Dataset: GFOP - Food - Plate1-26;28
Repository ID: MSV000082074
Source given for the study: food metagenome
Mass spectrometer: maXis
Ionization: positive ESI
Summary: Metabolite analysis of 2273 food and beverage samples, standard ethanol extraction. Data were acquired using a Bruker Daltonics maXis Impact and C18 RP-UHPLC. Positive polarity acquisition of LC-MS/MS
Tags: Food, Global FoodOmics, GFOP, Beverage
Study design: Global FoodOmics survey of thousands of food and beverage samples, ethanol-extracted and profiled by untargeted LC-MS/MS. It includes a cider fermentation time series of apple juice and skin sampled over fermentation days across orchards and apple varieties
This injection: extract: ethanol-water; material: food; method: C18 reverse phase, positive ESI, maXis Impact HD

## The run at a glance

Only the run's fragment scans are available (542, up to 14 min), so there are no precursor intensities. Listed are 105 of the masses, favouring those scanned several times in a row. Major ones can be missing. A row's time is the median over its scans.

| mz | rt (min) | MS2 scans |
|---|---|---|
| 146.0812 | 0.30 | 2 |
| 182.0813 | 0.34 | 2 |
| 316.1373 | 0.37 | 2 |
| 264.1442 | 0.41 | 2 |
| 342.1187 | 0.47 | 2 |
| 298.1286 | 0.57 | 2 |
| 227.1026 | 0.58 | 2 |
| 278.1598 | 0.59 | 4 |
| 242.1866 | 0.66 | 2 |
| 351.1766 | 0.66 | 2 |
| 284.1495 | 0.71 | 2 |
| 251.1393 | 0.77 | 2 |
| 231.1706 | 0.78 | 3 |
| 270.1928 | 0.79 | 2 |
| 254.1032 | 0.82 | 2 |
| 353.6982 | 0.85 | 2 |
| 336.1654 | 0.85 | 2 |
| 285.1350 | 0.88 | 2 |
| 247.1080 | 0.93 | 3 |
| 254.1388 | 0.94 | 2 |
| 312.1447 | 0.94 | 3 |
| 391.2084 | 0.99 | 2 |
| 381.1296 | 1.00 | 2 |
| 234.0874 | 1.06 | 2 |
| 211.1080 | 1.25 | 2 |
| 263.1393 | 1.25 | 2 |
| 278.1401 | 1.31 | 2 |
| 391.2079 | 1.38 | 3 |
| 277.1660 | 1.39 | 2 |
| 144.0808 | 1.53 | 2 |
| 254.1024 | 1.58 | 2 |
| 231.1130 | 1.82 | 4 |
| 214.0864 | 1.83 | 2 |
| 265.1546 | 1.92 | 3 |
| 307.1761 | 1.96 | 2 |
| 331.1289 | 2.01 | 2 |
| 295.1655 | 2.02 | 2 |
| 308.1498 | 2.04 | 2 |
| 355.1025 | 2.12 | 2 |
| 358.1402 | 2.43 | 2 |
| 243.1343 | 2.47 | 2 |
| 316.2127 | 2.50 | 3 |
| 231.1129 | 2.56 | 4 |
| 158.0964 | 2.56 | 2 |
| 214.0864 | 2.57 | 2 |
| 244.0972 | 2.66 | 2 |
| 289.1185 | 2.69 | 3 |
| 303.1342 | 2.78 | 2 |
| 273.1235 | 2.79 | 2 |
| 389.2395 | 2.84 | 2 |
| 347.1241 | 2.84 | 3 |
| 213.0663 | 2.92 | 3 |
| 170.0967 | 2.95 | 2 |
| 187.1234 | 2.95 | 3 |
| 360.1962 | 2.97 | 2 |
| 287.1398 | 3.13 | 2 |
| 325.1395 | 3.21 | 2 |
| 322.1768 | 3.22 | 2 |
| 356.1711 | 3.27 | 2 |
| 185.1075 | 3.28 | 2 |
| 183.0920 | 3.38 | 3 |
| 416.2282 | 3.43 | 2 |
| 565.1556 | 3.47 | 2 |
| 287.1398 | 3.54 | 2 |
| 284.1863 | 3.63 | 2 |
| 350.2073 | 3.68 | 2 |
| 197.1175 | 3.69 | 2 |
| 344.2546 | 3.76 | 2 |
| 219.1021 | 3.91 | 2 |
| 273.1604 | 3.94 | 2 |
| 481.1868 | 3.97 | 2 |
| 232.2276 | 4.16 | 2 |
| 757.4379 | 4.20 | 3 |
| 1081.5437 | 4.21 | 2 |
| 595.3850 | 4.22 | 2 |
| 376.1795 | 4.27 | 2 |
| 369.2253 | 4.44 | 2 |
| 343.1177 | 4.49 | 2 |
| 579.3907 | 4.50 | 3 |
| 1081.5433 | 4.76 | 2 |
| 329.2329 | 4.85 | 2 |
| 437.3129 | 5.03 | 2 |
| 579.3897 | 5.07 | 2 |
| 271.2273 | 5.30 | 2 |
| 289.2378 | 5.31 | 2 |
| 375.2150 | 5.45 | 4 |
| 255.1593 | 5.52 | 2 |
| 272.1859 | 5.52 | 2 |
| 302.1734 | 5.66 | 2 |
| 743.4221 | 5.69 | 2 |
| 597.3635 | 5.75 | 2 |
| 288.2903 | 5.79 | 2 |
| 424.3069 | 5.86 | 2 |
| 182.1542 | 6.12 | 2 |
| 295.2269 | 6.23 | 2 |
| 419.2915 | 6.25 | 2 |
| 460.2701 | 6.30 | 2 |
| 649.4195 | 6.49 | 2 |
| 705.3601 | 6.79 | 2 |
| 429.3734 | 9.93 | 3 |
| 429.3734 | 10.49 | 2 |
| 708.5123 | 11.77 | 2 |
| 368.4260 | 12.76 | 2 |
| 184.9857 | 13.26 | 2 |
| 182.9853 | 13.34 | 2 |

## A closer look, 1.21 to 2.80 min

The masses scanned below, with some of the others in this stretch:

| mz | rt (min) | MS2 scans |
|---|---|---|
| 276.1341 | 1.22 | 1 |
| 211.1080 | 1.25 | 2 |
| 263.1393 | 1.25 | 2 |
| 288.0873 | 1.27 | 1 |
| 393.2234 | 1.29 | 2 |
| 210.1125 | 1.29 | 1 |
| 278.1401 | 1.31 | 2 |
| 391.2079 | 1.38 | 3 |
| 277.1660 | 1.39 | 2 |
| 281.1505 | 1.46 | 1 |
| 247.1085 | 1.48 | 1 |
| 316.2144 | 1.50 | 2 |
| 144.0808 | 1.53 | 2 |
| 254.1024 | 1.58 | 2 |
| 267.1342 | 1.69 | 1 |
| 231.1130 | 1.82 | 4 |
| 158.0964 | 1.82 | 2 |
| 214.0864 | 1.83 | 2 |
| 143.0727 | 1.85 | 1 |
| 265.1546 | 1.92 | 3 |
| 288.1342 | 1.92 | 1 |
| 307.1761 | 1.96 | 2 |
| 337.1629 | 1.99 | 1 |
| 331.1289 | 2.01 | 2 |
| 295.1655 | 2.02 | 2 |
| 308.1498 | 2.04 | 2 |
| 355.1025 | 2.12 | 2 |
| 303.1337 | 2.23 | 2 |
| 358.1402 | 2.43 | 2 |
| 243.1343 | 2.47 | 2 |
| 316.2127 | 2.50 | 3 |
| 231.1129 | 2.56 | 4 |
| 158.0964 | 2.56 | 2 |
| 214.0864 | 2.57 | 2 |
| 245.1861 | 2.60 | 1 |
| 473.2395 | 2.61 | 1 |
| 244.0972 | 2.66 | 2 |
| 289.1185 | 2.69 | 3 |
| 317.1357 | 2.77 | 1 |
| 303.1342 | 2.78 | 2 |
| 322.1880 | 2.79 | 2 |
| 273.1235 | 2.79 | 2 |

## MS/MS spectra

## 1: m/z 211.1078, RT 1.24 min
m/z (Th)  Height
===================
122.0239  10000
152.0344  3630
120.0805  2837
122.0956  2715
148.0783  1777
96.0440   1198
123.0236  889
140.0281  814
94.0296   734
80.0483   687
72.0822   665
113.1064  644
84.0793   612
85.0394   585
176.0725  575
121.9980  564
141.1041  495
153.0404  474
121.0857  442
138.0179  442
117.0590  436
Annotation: Neutral losses: C3H9N to 152.0344. Ion formula probably C10H15N2O3+. A better scan would help confirm this. Confidence 0.72.

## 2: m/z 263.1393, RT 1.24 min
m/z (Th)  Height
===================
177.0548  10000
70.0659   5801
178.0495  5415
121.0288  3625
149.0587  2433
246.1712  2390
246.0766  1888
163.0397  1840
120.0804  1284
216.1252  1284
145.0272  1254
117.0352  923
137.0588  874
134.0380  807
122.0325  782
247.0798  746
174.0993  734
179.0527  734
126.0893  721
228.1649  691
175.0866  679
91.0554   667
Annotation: Peaks explained: 178.0495 C9H8NO3+, 177.0548 C10H9O3+, 163.0397 C9H7O3+, 121.0288 C7H5O2+, 120.0804 C8H10N+, 70.0659 C4H8N+. Ion formula probably C14H19N2O3+. Confidence 0.73.

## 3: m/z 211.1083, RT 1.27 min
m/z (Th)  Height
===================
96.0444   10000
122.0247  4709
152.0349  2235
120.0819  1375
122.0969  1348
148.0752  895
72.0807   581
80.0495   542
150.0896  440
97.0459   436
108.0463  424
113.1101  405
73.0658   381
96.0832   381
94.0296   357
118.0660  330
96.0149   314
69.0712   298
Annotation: Neutral losses: C3H9N to 152.0349. Fragment formulas: 152.0349 C7H6NO3+, 122.0247 C6H4NO2+, 96.0444 C5H6NO+. Ion formula probably C10H15N2O3+. Confidence 0.74.

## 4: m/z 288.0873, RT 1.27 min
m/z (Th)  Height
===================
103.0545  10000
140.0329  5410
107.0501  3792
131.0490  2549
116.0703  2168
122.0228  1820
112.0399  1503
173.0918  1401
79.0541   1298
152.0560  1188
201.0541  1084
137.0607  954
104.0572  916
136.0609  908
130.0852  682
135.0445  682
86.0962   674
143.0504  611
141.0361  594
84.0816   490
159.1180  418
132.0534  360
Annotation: Assigned product ions: 131.0490 C9H7O+, 122.0228 C6H4NO2+, 107.0501 C7H7O+, 103.0545 C8H7+. Ion C15H14NO5+, likely [M+H]+ of C15H13NO5; structure open. Confidence 0.92.
Structure candidates for C15H13NO5 [M+H]+, most likely first: 17% O=C(OC(Cc1ccccc1)C(=O)O)c1cccnc1O (in silico) | 10% O=C(O)c1ccc(=O)n(C(Cc2ccccc2)C(=O)O)c1 | 73% not listed

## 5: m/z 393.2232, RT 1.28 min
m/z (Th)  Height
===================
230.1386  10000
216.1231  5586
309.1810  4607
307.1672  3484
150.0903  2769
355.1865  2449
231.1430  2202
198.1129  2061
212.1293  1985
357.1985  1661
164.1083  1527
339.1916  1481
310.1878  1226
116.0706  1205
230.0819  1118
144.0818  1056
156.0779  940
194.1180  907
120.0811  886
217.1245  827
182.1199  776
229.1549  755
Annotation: Peaks explained: 230.1386 C11H20NO4+, 216.1231 C10H18NO4+. Ion C17H33N2O8+, likely [M+H]+ of C17H32N2O8; structure open. Confidence 0.93. Class: Carboxylic acids and derivatives.

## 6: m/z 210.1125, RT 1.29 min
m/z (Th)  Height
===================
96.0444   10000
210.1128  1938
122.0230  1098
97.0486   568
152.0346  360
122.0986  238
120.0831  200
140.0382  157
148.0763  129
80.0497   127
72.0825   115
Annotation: Ion C11H16NO3+, likely [M+H]+ of C11H15NO3; structure open. Confidence 0.93.

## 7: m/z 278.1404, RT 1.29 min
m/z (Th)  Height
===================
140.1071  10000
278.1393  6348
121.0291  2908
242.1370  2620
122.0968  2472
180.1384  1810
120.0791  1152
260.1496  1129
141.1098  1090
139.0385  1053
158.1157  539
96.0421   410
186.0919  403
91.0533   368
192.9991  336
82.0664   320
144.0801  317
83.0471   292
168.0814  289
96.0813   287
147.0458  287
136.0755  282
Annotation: Assigned ions: 140.1071 C8H14NO+, 122.0968 C8H12N+, 121.0291 C7H5O2+. Ion C15H20NO4+, likely [M+H]+ of C15H19NO4; structure open. Confidence 0.73.

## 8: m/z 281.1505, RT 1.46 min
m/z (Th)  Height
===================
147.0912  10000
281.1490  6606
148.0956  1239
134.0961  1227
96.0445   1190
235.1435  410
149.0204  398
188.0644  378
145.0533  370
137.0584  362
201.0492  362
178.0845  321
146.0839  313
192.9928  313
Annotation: Ion formula probably C14H21N2O4+. A better scan would help confirm this. Confidence 0.51.
Structure candidates for C14H20N2O4 [M+H]+, most likely first: 10% COc1cc(C=CC(O)=NCCC(O)CN)ccc1O | 9% COc1cc(C=CC(=O)N(O)CCCCN)ccc1O | 7% COc1cc(C=CC(=O)NCC(O)CCN)ccc1O | 74% not listed

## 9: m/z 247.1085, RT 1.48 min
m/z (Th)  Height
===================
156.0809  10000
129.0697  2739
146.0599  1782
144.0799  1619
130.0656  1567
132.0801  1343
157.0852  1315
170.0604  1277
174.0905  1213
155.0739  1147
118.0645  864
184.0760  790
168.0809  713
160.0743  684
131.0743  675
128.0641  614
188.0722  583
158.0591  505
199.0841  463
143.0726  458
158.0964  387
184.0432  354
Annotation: Fragments: 156.0809 C11H10N+, 146.0599 C9H8NO+, 129.0697 C10H9+. Ion C13H15N2O3+, likely [M+H]+ of C13H14N2O3; structure open. Confidence 0.98.
Structure candidates for C13H14N2O3 [M+H]+, most likely first: 38% O=C(O)C1Cc2c([nH]c3ccccc23)C(CO)N1 | 4% 3-(2-acetyl-1H-indol-3-yl)-2-aminopropanoic acid, CC(=O)c1[nH]c2ccccc2c1CC(N)C(=O)O | 3% 3-(3-acetylindol-3-yl)-2-aminopropanoic acid, CC(=O)C1(CC(N)C(=O)O)C=Nc2ccccc21 | 55% not listed

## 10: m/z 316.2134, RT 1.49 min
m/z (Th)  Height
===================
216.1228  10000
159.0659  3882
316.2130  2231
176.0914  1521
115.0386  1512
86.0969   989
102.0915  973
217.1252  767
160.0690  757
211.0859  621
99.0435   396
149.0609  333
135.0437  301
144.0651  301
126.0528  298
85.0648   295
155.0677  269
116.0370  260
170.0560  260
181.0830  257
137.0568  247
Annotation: Peaks explained: 216.1228 C10H18NO4+, 176.0914 C7H14NO4+, 159.0659 C7H11O4+, 115.0386 C5H7O3+. [M+H]+ of C16H29NO5; best candidate, uncertain: COC(=O)CCC(=O)OCCN1C(C)(C)CC(O)CC1(C)C. Confidence 0.63.
Structure candidates for C16H29NO5 [M+H]+, most likely first: 63% COC(=O)CCC(=O)OCCN1C(C)(C)CC(O)CC1(C)C | 6% C=C(CC(=O)OC)OOCCN1C(C)(C)CC(O)CC1(C)C | 3% COC(=O)CCC(=O)OCCN1C(C)(C)CCC(O)C1(C)C | 28% not listed

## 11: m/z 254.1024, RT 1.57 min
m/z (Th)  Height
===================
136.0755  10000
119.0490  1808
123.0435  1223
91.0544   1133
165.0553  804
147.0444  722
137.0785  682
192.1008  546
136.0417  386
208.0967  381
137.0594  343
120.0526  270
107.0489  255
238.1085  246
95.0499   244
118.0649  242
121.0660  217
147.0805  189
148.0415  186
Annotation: Fragment formulas: 136.0755 C8H10NO+, 123.0435 C7H7O2+, 119.0490 C8H7O+, 91.0544 C7H7+. [M+H]+ of C12H15NO5; best candidate, uncertain: N-Lactoyl-tyrosine (N-Lac-Tyr), CC(O)C(=O)NC(Cc1ccc(O)cc1)C(=O)O. Confidence 0.66. Class: Carboxylic acids and derivatives.
Structure candidates for C12H15NO5 [M+H]+, most likely first: 66% N-Lactoyl-tyrosine (N-Lac-Tyr), CC(O)C(=O)NC(Cc1ccc(O)cc1)C(=O)O | 34% not listed

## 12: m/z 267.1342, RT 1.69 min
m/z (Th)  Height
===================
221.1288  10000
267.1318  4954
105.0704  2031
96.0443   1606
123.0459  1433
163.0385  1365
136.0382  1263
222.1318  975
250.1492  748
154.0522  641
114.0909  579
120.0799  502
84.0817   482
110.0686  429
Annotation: Neutral losses: CH2O2 to 221.1288. Fragment formulas: 221.1288 C12H17N2O2+, 105.0704 C8H9+, 96.0443 C5H6NO+. Ion C13H19N2O4+, likely [M+H]+ of C13H18N2O4; structure open. Confidence 0.72. Class: Carboxylic acids and derivatives.
Structure candidates for C13H18N2O4 [M+H]+, most likely first: 23% 4-methyl-2-[(2-pyridin-3-yloxyacetyl)amino]pentanoic acid, CC(C)CC(NC(=O)COc1cccnc1)C(=O)O | 77% not listed

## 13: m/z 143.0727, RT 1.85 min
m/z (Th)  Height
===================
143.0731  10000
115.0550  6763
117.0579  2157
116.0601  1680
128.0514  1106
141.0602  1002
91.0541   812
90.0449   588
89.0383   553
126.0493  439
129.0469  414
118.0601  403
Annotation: Fragments with one fitting formula: 89.0383 C7H5+.

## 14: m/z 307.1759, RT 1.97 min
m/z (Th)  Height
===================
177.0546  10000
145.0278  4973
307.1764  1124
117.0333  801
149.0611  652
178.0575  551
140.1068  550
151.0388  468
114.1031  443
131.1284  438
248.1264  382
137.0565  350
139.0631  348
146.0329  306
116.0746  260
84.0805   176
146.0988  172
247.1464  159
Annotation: Ion C15H23N4O3+, likely [M+H]+ of C15H22N4O3; structure open. Confidence 0.97. Class: Cinnamic acids and derivatives.

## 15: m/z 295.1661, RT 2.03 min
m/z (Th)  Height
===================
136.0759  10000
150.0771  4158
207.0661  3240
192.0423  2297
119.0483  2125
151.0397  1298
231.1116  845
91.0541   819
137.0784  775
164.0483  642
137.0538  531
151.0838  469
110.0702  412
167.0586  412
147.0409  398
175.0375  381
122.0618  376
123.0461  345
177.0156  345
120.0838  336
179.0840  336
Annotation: Fragments: 207.0661 C11H11O4+, 151.0397 C8H7O3+, 150.0771 C5H12NO4+, 136.0759 C8H10NO+, 119.0483 C8H7O+, 91.0541 C7H7+. Ion formula probably C15H23N2O4+. Confidence 0.64. Class: Carboxylic acids and derivatives.

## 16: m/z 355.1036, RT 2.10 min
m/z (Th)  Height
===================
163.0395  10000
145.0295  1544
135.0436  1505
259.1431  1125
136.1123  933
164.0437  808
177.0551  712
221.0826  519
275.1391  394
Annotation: Ion formula probably C16H19O9+. This ion alone may not settle the call. Confidence 0.66.

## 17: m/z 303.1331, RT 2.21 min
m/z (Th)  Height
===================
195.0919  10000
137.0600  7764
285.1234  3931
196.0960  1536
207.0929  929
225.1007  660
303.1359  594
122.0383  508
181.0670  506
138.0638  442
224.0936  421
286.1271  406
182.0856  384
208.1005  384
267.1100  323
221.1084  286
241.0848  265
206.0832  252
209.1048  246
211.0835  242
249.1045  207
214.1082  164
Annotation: Neutral losses: H2O to 285.1234. Ion formula probably C16H19N2O4+. Confidence 0.69.

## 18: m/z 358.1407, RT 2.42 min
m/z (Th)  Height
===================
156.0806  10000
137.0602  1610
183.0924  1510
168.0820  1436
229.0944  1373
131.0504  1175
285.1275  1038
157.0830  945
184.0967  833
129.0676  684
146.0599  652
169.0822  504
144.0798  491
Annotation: Fragments: 184.0967 C9H14NO3+, 183.0924 C12H11N2+, 169.0822 C4H13N2O5+, 156.0806 C11H10N+, 146.0599 C9H8NO+. Ion formula probably C18H20N3O5+. Confidence 0.59.

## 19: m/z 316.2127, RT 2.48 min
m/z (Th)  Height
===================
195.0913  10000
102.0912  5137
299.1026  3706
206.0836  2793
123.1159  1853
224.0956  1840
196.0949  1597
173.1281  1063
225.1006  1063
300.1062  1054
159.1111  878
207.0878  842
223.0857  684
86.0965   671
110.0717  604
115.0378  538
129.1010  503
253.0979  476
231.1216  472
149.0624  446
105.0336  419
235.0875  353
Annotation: Ion formula C16H30NO5+; adduct and structure open. A better scan would help confirm this. Some main peaks are unassigned, so the spectrum may be mixed.

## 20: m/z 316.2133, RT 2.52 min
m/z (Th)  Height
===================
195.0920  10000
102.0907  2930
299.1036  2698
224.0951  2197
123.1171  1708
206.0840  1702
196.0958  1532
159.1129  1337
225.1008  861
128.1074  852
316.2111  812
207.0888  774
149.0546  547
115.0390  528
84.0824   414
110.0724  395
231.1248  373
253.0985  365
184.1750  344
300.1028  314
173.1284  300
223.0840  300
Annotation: Ion formula probably C16H30NO5+. A better scan would help confirm this. Some main peaks are unassigned, so the spectrum may be mixed.

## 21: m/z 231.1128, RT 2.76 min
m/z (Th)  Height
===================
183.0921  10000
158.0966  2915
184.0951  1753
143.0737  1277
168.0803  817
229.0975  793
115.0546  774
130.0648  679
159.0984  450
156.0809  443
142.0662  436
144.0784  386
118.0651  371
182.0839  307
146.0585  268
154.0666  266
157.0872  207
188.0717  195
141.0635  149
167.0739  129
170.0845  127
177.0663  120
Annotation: Assigned product ions: 183.0921 C12H11N2+, 168.0803 C12H10N+, 158.0966 C11H12N+, 156.0809 C11H10N+, 130.0648 C9H8N+, 115.0546 C9H7+. Likely Tetrahydroharman-3-carboxylic acid, CC1NC(C(=O)O)Cc2c1[nH]c1ccccc21 (C13H14N2O2, [M+H]+). Confidence 0.75.
Structure candidates for C13H14N2O2 [M+H]+, most likely first: 75% Tetrahydroharman-3-carboxylic acid, CC1NC(C(=O)O)Cc2c1[nH]c1ccccc21 | 7% CC1NCC(C(=O)O)c2c1[nH]c1ccccc21 | 18% not listed

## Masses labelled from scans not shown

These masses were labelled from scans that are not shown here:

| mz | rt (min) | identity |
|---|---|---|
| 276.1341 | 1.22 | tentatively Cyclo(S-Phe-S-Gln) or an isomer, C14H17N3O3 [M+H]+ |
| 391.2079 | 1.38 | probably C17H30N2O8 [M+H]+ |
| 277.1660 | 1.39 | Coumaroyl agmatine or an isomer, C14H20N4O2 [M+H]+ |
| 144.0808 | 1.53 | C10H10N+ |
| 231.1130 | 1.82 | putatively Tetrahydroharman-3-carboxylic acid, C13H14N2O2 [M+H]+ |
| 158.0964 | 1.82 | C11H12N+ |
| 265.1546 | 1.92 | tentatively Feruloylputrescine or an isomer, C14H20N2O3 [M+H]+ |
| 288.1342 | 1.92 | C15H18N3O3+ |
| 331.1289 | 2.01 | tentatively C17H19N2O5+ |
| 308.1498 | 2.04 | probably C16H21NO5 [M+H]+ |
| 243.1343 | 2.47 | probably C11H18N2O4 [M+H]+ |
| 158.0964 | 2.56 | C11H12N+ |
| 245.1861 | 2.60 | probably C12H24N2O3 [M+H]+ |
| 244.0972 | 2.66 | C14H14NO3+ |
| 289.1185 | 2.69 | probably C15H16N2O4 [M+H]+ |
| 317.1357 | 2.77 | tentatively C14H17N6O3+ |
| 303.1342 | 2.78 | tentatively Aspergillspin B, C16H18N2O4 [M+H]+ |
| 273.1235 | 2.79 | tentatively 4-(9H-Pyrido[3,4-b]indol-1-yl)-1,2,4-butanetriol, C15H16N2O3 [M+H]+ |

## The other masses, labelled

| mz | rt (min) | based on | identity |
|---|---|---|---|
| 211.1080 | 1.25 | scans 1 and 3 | tentatively C10H15N2O3+ |
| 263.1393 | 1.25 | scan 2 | tentatively C14H19N2O3+ |
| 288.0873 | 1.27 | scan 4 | probably C15H13NO5 [M+H]+ |
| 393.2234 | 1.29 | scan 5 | probably C17H32N2O8 [M+H]+ |
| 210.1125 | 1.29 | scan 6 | probably C11H15NO3 [M+H]+ |
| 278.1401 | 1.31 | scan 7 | probably C15H19NO4 [M+H]+ |
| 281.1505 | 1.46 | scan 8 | tentatively C14H21N2O4+ |
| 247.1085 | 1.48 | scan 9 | probably C13H14N2O3 [M+H]+ |
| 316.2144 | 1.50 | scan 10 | tentatively COC(=O)CCC(=O)OCCN1C(C)(C)CC(O)CC1(C)C, C16H29NO5 [M+H]+, usually a lab contaminant |
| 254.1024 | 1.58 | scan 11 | tentatively N-Lactoyl-tyrosine (N-Lac-Tyr), C12H15NO5 [M+H]+ |
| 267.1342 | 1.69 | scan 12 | probably C13H18N2O4 [M+H]+ |
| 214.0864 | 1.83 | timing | probably [M+H-NH3]+ of the molecule that gives 231.1130 (putatively Tetrahydroharman-3-carboxylic acid) |
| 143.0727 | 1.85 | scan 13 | unassigned |
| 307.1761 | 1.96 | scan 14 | probably C15H22N4O3 [M+H]+ |
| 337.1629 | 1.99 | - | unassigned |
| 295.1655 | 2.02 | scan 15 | tentatively C15H23N2O4+ |
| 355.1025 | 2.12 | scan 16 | tentatively C16H19O9+ |
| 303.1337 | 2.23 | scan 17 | tentatively C16H19N2O4+ |
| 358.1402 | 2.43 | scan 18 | tentatively C18H20N3O5+ |
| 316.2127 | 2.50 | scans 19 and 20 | probably C16H30NO5+ (the spectrum may be mixed) |
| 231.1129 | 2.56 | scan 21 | likely Tetrahydroharman-3-carboxylic acid, C13H14N2O2 [M+H]+ |
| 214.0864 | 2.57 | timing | probably [M+H-NH3]+ of the molecule that gives 231.1129 (likely Tetrahydroharman-3-carboxylic acid) |
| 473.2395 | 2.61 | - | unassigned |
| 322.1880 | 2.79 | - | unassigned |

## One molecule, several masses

- At 1.82 min, 2 masses probably come from one molecule, putatively Tetrahydroharman-3-carboxylic acid (C13H14N2O2): 231.1130 [M+H]+ and 214.0864 [M+H-NH3]+.
- At 2.56 min, 2 masses probably come from one molecule, likely Tetrahydroharman-3-carboxylic acid (C13H14N2O2): 231.1129 [M+H]+ and 214.0864 [M+H-NH3]+.